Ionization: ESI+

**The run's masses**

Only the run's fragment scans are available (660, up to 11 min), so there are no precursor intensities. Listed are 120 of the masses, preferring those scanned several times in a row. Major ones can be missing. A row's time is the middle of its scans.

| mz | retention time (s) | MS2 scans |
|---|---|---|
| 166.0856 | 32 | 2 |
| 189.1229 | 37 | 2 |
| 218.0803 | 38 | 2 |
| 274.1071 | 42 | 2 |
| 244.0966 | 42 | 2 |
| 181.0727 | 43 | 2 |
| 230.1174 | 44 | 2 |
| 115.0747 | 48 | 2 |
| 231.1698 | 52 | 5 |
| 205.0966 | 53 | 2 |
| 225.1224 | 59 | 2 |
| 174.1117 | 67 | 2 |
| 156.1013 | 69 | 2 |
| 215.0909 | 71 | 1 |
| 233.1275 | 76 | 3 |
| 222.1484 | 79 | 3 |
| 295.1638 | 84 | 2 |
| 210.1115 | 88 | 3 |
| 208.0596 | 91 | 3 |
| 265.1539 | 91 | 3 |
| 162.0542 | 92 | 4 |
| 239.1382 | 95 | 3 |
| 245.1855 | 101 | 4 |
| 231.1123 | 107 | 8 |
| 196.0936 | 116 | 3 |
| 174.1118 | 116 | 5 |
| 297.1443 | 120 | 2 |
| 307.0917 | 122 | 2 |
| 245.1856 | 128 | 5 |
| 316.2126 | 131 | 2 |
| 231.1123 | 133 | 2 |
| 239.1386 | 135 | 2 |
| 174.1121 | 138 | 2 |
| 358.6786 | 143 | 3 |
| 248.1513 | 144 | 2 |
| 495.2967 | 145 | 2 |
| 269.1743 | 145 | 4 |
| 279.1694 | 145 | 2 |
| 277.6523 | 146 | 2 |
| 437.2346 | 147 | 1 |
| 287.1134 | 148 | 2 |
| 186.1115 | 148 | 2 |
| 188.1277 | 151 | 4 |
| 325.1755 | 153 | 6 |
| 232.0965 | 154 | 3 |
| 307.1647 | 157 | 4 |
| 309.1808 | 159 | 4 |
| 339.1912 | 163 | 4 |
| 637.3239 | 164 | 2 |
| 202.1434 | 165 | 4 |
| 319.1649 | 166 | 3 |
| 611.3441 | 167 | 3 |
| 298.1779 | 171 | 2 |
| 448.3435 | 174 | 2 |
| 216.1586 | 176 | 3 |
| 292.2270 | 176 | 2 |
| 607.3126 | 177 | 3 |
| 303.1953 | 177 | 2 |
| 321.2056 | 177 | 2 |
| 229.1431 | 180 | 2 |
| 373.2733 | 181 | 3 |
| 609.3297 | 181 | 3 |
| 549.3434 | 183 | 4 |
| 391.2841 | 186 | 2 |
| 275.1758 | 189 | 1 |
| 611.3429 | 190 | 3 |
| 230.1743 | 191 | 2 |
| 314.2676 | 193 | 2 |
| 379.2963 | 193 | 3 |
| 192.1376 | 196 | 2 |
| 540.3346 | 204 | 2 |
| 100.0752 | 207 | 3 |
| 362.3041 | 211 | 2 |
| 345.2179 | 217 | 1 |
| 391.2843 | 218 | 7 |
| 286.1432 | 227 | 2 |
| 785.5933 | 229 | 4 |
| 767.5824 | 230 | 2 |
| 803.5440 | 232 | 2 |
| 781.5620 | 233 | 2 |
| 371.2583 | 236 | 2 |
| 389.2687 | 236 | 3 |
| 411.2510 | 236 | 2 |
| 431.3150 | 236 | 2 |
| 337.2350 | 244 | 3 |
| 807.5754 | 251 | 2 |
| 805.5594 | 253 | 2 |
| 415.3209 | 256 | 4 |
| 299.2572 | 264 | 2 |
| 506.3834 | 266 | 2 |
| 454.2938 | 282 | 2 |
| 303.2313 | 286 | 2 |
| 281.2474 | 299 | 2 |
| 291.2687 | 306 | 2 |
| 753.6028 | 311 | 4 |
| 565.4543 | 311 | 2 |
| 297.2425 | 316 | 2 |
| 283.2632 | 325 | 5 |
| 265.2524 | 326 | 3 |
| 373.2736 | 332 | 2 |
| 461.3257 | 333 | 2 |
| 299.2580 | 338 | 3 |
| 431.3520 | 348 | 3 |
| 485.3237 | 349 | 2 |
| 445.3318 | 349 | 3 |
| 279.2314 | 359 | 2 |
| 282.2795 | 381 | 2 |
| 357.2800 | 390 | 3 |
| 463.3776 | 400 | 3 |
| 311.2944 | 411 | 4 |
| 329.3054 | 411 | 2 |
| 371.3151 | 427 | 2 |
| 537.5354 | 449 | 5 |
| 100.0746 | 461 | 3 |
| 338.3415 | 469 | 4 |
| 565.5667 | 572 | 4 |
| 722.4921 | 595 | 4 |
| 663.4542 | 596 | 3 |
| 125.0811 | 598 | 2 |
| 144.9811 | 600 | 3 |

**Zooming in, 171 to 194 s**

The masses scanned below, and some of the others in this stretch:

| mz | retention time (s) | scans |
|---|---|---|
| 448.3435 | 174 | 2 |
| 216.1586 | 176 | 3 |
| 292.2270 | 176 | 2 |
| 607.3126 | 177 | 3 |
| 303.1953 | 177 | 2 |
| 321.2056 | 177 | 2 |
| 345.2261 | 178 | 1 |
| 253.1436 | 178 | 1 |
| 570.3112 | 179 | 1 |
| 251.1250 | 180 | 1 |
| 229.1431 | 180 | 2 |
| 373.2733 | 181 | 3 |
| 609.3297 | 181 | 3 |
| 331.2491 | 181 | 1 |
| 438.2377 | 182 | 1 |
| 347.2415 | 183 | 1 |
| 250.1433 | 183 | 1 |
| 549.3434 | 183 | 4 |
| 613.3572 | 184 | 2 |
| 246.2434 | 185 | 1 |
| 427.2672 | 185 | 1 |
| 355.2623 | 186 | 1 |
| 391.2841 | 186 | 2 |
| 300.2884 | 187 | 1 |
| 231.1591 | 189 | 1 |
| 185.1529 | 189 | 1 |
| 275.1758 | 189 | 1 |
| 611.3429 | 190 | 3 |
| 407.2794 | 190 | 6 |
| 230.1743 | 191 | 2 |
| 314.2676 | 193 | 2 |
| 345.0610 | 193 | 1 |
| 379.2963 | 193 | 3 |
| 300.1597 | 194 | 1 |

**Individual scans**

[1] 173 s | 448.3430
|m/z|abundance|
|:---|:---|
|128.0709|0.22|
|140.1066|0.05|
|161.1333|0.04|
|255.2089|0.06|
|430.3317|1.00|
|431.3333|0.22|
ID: Composition C27H46NO4+; not identified further. Likely class: Steroids and steroid derivatives.
Peak assignments: 430.3317 = C27H44NO3+ loss of H2O; 255.2089 = C19H27+ loss of C8H19NO4; 140.1066 = C8H14NO+; 128.0709 = C6H10NO2+

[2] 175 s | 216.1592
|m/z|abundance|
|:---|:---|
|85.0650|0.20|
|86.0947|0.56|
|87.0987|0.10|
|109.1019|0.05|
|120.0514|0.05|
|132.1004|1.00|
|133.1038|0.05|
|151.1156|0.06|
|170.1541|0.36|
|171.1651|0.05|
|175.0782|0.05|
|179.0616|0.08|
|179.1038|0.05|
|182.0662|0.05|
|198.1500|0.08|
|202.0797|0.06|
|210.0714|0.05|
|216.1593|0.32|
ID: Likely formula C11H21NO3 ([M+H]+, ion C11H22NO3+). Likely class: Carboxylic acids and derivatives. This scan alone may not settle the call.
Peak assignments: 216.1593 = precursor; 170.1541 = C10H20NO+ loss of CH2O2; 132.1004 = C6H14NO2+ loss of C5H8O; 85.0650 = C5H9O+ loss of C6H13NO2

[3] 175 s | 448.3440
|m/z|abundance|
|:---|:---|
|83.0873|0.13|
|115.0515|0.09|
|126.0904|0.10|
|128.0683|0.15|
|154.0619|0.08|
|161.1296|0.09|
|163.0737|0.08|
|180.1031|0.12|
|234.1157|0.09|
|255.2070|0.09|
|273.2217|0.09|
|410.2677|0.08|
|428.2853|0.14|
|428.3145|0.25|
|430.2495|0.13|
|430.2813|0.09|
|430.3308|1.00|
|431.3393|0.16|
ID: Composition C27H46NO4+; not identified further. Likely class: Steroids and steroid derivatives. This scan alone may not settle the call.
Peak assignments: 431.3393 = C27H45NO3+•; 430.3308 = C27H44NO3+ loss of H2O; 273.2217 = C19H29O+ loss of C8H17NO3; 163.0737 = C10H11O2+; 126.0904 = C7H12NO+

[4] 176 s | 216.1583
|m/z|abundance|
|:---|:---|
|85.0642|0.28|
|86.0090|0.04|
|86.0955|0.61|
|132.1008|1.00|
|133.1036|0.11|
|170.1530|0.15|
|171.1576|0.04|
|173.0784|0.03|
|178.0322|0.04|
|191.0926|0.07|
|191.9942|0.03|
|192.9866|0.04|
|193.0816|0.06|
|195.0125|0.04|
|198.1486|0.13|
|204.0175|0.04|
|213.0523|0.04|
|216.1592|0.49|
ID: Likely formula C11H21NO3 ([M+H]+, ion C11H22NO3+). Likely class: Carboxylic acids and derivatives.
Peak assignments: 216.1592 = precursor; 198.1486 = C11H20NO2+ loss of H2O; 170.1530 = C10H20NO+ loss of CH2O2; 132.1008 = C6H14NO2+ loss of C5H8O; 86.0955 = C5H12N+ loss of C6H10O3; 85.0642 = C5H9O+ loss of C6H13NO2
Possible structures for C11H21NO3 [M+H]+ (probability): 0.05 4-methyl-2-(3-methylbutanoylamino)pentanoic acid, CC(C)CC(=O)NC(CC(C)C)C(=O)O (in silico); 0.05 4-methyl-2-(2-methylbutanoylamino)pentanoic acid, CCC(C)C(=O)NC(CC(C)C)C(=O)O; 0.90 none of these

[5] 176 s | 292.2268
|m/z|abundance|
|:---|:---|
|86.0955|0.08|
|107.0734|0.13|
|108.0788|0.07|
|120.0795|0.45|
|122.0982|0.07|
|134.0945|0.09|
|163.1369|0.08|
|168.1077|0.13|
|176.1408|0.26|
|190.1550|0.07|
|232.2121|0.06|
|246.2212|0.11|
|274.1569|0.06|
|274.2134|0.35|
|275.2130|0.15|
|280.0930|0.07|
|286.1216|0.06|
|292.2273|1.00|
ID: Likely formula C18H29NO2 ([M+H]+, ion C18H30NO2+).

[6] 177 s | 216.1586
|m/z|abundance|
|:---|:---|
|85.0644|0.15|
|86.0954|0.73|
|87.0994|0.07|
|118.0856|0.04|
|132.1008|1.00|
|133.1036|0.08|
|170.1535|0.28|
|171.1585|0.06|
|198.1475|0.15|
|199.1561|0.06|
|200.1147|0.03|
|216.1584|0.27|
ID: Likely formula C11H21NO3 ([M+H]+, ion C11H22NO3+). Likely class: Carboxylic acids and derivatives.
Peak assignments: 216.1584 = precursor; 198.1475 = C11H20NO2+ loss of H2O; 170.1535 = C10H20NO+ loss of CH2O2; 132.1008 = C6H14NO2+ loss of C5H8O; 86.0954 = C5H12N+ loss of C6H10O3; 85.0644 = C5H9O+ loss of C6H13NO2
Possible structures for C11H21NO3 [M+H]+ (probability): 0.05 4-methyl-2-(3-methylbutanoylamino)pentanoic acid, CC(C)CC(=O)NC(CC(C)C)C(=O)O (in silico); 0.05 4-methyl-2-(2-methylbutanoylamino)pentanoic acid, CCC(C)C(=O)NC(CC(C)C)C(=O)O; 0.90 none of these

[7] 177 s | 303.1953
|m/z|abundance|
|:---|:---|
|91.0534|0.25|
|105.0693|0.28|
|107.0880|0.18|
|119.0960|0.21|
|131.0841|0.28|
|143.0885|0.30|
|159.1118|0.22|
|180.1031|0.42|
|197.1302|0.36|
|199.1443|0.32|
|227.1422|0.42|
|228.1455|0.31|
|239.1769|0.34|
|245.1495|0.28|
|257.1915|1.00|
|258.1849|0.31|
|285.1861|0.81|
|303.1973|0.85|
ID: Fragments with one fitting formula: 105.0693 C8H9+, 91.0534 C7H7+. Commonly read as 91.0534 (benzyl or tropylium), though other structures fit.

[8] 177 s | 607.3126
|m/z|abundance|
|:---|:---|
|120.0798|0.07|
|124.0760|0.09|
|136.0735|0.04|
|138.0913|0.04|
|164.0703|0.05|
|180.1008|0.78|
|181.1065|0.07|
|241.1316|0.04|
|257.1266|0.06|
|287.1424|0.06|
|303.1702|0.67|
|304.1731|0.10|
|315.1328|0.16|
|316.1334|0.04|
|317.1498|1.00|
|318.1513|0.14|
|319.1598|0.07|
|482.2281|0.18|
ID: Likely formula C33H42N4O7 ([M+H]+, ion C33H43N4O7+). Likely class: Tetrapyrroles and derivatives.
Peak assignments: 319.1598 = C12H23N4O6+; 317.1498 = C17H21N2O4+; 315.1328 = C17H19N2O4+; 303.1702 = C17H23N2O3+; 287.1424 = C21H19O+; 257.1266 = C15H17N2O2+; 241.1316 = C15H17N2O+; 180.1008 = C10H14NO2+; 164.0703 = C9H10NO2+; 124.0760 = C7H10NO+; 120.0798 = C8H10N+

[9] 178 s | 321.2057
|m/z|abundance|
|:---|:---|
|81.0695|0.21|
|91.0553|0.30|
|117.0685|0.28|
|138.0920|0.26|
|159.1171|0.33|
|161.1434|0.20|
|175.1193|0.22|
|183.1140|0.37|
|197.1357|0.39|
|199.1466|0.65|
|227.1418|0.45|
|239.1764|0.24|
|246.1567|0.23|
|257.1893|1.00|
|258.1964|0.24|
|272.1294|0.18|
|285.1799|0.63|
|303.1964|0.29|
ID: Composition C19H29O4+; not identified further. Much of the strong signal is not assigned to this ion.

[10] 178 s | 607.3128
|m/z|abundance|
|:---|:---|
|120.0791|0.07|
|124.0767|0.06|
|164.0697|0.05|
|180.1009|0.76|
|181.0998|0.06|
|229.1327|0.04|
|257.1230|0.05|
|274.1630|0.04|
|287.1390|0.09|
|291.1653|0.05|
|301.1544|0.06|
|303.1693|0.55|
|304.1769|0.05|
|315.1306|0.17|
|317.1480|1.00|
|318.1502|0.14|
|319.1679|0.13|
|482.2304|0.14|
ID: Ion formula probably C33H43N4O7+. This scan alone may not settle the call.
Peak assignments: 482.2304 = C31H32NO4+; 319.1679 = C22H23O2+; 317.1480 = C17H21N2O4+; 303.1693 = C17H23N2O3+; 301.1544 = C17H21N2O3+; 291.1653 = C11H23N4O5+; 287.1390 = C16H19N2O3+; 274.1630 = C13H24NO5+; 257.1230 = C10H17N4O4+; 229.1327 = C14H17N2O+; 181.0998 = C14H13+; 180.1009 = C10H14NO2+; 164.0697 = C9H10NO2+; 120.0791 = C8H10N+

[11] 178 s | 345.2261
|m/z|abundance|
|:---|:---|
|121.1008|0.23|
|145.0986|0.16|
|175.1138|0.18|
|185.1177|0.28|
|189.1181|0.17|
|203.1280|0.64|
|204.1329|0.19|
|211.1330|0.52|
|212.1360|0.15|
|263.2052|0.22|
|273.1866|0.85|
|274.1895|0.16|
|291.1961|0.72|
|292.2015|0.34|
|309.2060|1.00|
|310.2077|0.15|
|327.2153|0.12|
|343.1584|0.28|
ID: Likely formula C18H32O6 ([M+H]+, ion C18H33O6+).
Peak assignments: 327.2153 = C18H31O5+ loss of H2O; 309.2060 = C18H29O4+ loss of 2 H2O; 291.1961 = C18H27O3+ loss of 3 H2O; 211.1330 = C12H19O3+ loss of C6H14O3; 203.1280 = C10H19O4+ loss of C8H14O2; 185.1177 = C10H17O3+ loss of C8H16O3; 121.1008 = C9H13+
Possible structures for C18H32O6 [M+H]+ (probability): 0.15 delta10-13-PhytoF, CCC1OC(C(O)C=CC(O)CCCCCCCC(=O)O)CC1O; 0.11 FA 18:2+4O, CCC(O)C1CC(O)C(C=CC(O)CCCCCCCC(=O)O)O1; 0.10 delta14-10-PhytoF, CCC(O)C=CC1OC(C(O)CCCCCCCC(=O)O)CC1O; 0.64 none of these

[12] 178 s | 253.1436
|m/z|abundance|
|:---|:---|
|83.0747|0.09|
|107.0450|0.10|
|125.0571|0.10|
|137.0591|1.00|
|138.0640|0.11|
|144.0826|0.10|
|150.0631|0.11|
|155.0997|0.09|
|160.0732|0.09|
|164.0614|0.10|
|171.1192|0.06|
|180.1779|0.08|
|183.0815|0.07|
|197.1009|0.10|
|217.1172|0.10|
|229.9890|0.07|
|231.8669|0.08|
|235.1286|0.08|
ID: Likely formula C14H20O4 ([M+H]+, ion C14H21O4+).
Peak assignments: 137.0591 = C8H9O2+ loss of C6H12O2

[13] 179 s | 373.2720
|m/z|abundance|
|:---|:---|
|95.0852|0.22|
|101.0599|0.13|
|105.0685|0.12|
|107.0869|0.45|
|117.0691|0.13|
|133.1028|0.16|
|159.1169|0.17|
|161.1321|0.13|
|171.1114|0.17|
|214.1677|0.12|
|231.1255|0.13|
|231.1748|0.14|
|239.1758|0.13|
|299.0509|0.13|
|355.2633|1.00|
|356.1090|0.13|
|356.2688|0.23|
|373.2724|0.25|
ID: Composition C24H37O3+; not identified further.
Peak assignments: 373.2724 = precursor; 355.2633 = C24H35O2+ loss of H2O; 231.1748 = C16H23O+ loss of C8H14O2; 161.1321 = C12H17+; 159.1169 = C12H15+; 117.0691 = C9H9+; 105.0685 = C8H9+; 101.0599 = C5H9O2+; 95.0852 = C7H11+

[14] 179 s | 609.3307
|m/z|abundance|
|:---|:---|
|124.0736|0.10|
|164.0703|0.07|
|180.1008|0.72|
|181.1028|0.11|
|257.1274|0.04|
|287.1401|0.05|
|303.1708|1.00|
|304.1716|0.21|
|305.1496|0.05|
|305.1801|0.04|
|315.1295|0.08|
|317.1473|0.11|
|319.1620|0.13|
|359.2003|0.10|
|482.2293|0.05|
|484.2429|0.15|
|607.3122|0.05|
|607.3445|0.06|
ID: Likely formula C33H44N4O7 ([M+H]+, ion C33H45N4O7+). Likely class: Tetrapyrroles and derivatives. This scan alone may not settle the call.
Peak assignments: 359.2003 = C25H27O2+; 317.1473 = C17H21N2O4+; 315.1295 = C12H19N4O6+; 305.1801 = C12H25N4O5+; 305.1496 = C16H21N2O4+; 257.1274 = C15H17N2O2+; 180.1008 = C10H14NO2+; 164.0703 = C9H10NO2+; 124.0736 = C5H8N4+•
Possible structures for C33H44N4O7 [M+H]+ (probability): 0.22 CCC1=C(C)C(Cc2[nH]c(Cc3[nH]c(CC4NC(=O)C(C)=C4CCO)c(C)c3CCC(=O)O)c(CCC(=O)O)c2C)NC1=O; 0.03 CC=C1C(=O)NC(Cc2[nH]c(Cc3[nH]c(=CC4NC(=O)C(C)C4CC)c(=CO)c3CCC(=O)O)c(CCC(=O)O)c2C)C1C; 0.03 CCC1C(=O)NC(Cc2[nH]c(Cc3[nH]c(C=C4NC(=O)C(C)C4CC)c(C)c3CCC(=O)O)c(CCC(=O)O)c2C)C1=CO; 0.72 none of these

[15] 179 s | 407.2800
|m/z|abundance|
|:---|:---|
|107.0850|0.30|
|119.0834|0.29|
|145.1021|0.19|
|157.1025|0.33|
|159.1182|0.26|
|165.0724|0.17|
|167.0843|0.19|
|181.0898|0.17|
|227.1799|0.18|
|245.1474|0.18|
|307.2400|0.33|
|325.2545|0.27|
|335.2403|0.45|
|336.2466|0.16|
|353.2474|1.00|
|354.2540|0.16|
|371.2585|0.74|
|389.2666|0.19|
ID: Composition C24H39O5+; not identified further.

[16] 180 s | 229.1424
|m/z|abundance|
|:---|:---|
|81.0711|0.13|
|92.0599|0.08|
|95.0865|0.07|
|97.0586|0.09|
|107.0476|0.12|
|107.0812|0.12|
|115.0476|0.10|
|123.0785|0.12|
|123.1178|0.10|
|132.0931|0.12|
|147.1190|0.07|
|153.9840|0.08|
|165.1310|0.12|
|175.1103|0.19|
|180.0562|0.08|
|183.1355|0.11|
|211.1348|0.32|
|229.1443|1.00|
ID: Composition C12H21O4+; not identified further. This scan alone may not settle the call.

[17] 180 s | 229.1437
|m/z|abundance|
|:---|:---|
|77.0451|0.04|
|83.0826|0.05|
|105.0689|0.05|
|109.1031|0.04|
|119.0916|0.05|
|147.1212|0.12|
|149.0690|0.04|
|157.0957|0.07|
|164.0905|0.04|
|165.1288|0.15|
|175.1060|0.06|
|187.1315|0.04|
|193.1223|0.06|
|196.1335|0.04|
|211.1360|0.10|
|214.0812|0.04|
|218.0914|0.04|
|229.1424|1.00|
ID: Composition C12H21O4+; not identified further. This scan alone may not settle the call.

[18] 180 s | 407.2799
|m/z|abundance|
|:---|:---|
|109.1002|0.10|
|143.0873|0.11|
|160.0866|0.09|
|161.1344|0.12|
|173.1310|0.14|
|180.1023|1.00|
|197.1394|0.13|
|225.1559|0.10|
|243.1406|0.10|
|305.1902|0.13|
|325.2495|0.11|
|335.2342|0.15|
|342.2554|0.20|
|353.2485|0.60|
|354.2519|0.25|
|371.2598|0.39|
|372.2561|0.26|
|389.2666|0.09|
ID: Composition C24H39O5+; not identified further.

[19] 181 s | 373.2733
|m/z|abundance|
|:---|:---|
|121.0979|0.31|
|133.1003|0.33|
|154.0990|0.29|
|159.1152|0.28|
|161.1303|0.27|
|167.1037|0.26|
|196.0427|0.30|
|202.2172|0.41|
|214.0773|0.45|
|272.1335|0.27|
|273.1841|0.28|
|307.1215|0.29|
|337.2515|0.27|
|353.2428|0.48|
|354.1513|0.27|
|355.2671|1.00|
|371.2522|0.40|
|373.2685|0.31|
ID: Ion formula probably C24H37O3+.

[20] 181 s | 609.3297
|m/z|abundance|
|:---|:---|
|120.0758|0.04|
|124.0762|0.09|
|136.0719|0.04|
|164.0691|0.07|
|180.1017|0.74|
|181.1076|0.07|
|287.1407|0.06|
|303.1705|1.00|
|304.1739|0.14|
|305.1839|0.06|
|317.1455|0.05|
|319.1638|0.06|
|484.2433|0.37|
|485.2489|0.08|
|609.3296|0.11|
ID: Likely formula C33H44N4O7 ([M+H]+, ion C33H45N4O7+). Likely class: Tetrapyrroles and derivatives.
Peak assignments: 609.3296 = precursor; 319.1638 = C17H23N2O4+; 305.1839 = C17H25N2O3+; 303.1705 = C17H23N2O3+; 287.1407 = C21H19O+; 180.1017 = C10H14NO2+; 164.0691 = C9H10NO2+; 136.0719 = C3H10N3O3+; 124.0762 = C7H10NO+; 120.0758 = C3H10N3O2+

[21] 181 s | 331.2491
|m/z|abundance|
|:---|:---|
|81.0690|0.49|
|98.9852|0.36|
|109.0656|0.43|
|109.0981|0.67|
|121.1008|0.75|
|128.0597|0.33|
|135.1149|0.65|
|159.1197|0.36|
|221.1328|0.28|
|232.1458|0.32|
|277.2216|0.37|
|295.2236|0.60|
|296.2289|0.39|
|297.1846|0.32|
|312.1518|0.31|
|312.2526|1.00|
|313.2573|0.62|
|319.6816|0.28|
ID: Fragments with one fitting formula: 121.1008 C9H13+, 81.0690 C6H9+.

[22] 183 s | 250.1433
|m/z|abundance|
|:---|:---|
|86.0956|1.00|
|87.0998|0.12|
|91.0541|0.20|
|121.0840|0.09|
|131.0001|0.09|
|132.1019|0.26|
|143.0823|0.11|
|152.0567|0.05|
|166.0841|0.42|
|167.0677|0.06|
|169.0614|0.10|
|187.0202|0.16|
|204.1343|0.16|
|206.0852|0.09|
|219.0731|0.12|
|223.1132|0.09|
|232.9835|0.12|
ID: Composition C14H20NO3+; not identified further. Likely class: Carboxylic acids and derivatives.
Peak assignments: 132.1019 = C6H14NO2+ loss of C8H6O; 91.0541 = C7H7+ loss of C7H13NO3; 86.0956 = C5H12N+ loss of C9H8O3

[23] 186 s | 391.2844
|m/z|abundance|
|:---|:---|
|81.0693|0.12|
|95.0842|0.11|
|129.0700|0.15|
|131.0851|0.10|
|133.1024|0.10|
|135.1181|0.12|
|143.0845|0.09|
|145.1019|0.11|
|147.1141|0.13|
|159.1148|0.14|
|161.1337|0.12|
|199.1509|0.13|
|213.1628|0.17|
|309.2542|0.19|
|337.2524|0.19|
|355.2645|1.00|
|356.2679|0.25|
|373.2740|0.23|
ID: Composition C24H39O4+; not identified further.

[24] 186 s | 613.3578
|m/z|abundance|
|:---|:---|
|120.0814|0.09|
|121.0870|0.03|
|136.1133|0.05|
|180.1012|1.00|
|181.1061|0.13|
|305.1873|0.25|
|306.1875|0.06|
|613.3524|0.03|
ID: Ion formula probably C33H49N4O7+.
Peak assignments: 180.1012 = C10H14NO2+; 120.0814 = C8H10N+

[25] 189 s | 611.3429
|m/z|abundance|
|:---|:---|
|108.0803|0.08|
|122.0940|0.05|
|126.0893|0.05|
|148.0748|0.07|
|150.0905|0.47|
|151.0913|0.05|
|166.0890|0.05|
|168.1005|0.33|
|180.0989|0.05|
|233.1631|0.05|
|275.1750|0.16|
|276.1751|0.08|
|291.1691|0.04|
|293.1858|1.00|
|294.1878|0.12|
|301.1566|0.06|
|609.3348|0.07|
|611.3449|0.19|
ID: Likely formula C33H46N4O7 ([M+H]+, ion C33H47N4O7+). Likely class: Tetrapyrroles and derivatives.
Peak assignments: 611.3449 = precursor; 301.1566 = C22H21O+; 293.1858 = C16H25N2O3+; 291.1691 = C16H23N2O3+; 276.1751 = C20H22N+; 275.1750 = C16H23N2O2+; 233.1631 = C14H21N2O+; 168.1005 = C9H14NO2+; 150.0905 = C9H12NO+; 148.0748 = C9H10NO+; 108.0803 = C7H10N+

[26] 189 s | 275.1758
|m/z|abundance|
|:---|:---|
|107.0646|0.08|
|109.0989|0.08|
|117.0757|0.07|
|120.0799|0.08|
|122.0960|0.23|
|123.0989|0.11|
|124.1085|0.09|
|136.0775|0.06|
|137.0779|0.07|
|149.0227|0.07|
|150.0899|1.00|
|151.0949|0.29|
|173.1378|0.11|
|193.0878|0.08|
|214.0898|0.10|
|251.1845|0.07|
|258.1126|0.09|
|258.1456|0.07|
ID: Formula candidates: C16H23N2O2+ 0.41. Fragments with one fitting formula: 122.0960 C8H12N+, 120.0799 C8H10N+.

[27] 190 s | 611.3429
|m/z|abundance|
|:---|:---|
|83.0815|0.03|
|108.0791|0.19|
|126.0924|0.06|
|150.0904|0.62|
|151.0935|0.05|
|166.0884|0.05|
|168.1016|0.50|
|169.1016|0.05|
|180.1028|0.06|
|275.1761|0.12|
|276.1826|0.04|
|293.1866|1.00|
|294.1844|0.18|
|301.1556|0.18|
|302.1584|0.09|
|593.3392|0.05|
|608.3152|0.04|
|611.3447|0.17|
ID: Likely formula C33H46N4O7 ([M+H]+, ion C33H47N4O7+). Likely class: Tetrapyrroles and derivatives.
Peak assignments: 611.3447 = precursor; 294.1844 = C20H24NO+; 275.1761 = C16H23N2O2+; 169.1016 = C13H13+; 168.1016 = C9H14NO2+; 150.0904 = C9H12NO+

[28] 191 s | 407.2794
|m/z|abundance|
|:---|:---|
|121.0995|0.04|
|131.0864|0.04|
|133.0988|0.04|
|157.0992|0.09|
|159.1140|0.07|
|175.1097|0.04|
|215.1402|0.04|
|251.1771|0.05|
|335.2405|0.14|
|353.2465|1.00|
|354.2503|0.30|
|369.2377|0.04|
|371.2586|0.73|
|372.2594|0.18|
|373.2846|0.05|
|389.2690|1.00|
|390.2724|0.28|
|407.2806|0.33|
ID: Tentatively 3-alpha-7-beta-12-keto, CC(CCC(=O)O)C1CCC2C3C(O)CC4CC(O)CCC4(C)C3CC(=O)C12C (C24H38O5, [M+H]+). Likely class: Steroids and steroid derivatives.
Peak assignments: 407.2806 = precursor; 389.2690 = C24H37O4+ loss of H2O; 371.2586 = C24H35O3+ loss of 2 H2O; 353.2465 = C24H33O2+ loss of 3 H2O; 175.1097 = C12H15O+; 121.0995 = C9H13+
Possible structures for C24H38O5 [M+H]+ (probability): 0.55 3-alpha-7-beta-12-keto, CC(CCC(=O)O)C1CCC2C3C(O)CC4CC(O)CCC4(C)C3CC(=O)C12C; 0.05 3alpha,12beta-Dihydroxy-11-oxo-5beta-cholan-24-oic Acid, CC(CCC(=O)O)C1CCC2C3CCC4CC(O)CCC4(C)C3C(=O)C(O)C12C; 0.04 CC(CCC(=O)O)C1CC(=O)C2C3CCC4CC(O)CCC4(C)C3CC(O)C12C; 0.36 none of these

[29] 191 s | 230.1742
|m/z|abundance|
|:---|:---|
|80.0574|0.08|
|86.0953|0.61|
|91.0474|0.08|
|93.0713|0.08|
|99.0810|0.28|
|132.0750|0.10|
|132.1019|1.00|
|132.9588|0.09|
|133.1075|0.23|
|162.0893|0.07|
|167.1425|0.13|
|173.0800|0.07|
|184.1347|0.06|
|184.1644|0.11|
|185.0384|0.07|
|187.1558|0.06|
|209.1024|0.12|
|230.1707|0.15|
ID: Likely formula C12H23NO3 ([M+H]+, ion C12H24NO3+). Likely class: Carboxylic acids and derivatives. This scan alone may not settle the call.
Peak assignments: 167.1425 = C11H19O+ loss of CH5NO2; 132.1019 = C6H14NO2+ loss of C6H10O; 99.0810 = C6H11O+ loss of C6H13NO2; 86.0953 = C5H12N+ loss of C7H12O3

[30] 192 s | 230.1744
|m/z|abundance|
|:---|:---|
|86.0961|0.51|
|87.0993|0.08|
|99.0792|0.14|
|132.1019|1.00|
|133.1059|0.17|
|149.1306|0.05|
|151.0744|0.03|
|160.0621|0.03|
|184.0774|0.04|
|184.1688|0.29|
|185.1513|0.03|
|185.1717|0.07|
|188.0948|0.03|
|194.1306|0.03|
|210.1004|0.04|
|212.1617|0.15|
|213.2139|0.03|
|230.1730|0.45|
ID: Likely formula C12H23NO3 ([M+H]+, ion C12H24NO3+). Likely class: Carboxylic acids and derivatives.
Peak assignments: 230.1730 = precursor; 184.1688 = C11H22NO+ loss of CH2O2; 149.1306 = C11H17+; 132.1019 = C6H14NO2+ loss of C6H10O; 99.0792 = C6H11O+ loss of C6H13NO2; 86.0961 = C5H12N+ loss of C7H12O3

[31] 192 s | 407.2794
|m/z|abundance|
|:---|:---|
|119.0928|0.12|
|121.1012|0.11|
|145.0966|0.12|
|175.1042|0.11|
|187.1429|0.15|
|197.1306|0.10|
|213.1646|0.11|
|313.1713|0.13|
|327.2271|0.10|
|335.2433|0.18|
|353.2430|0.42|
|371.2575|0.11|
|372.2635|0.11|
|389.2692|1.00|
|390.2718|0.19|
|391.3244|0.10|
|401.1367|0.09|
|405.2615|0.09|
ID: Composition C24H39O5+; not identified further.

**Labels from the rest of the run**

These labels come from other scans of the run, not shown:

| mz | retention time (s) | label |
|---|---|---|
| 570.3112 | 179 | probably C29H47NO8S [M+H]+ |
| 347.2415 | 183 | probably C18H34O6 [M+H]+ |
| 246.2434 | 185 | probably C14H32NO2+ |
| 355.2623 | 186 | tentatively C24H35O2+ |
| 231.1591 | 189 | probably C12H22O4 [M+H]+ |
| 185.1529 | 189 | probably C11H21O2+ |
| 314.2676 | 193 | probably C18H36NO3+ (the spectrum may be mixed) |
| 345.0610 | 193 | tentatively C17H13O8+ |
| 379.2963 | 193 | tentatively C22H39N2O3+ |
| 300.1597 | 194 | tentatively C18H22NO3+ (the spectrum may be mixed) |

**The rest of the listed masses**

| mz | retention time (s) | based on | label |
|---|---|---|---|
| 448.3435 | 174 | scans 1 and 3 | C27H46NO4+ |
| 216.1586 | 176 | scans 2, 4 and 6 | probably C11H21NO3 [M+H]+ |
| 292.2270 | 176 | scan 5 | probably C18H29NO2 [M+H]+ |
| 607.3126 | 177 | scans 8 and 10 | probably C33H42N4O7 [M+H]+ |
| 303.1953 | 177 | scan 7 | unknown |
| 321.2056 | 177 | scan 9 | probably C19H29O4+ (the spectrum may be mixed) |
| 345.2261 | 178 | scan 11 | probably C18H32O6 [M+H]+ |
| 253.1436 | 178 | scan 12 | probably C14H20O4 [M+H]+ |
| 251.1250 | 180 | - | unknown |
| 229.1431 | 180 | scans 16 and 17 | probably C12H21O4+ |
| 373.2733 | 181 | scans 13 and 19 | C24H37O3+ |
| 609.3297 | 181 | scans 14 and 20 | probably C33H44N4O7 [M+H]+ |
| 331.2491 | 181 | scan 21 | unknown |
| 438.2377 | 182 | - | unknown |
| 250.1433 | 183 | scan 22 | C14H20NO3+ |
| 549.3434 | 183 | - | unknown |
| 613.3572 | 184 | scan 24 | tentatively C33H49N4O7+ |
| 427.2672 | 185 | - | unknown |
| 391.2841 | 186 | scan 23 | probably C24H39O4+ |
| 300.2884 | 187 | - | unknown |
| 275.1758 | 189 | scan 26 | unknown |
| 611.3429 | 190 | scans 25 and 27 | probably C33H46N4O7 [M+H]+ |
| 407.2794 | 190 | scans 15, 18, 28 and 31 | tentatively 3-alpha-7-beta-12-keto, C24H38O5 [M+H]+ |
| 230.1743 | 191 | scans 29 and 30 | probably C12H23NO3 [M+H]+ |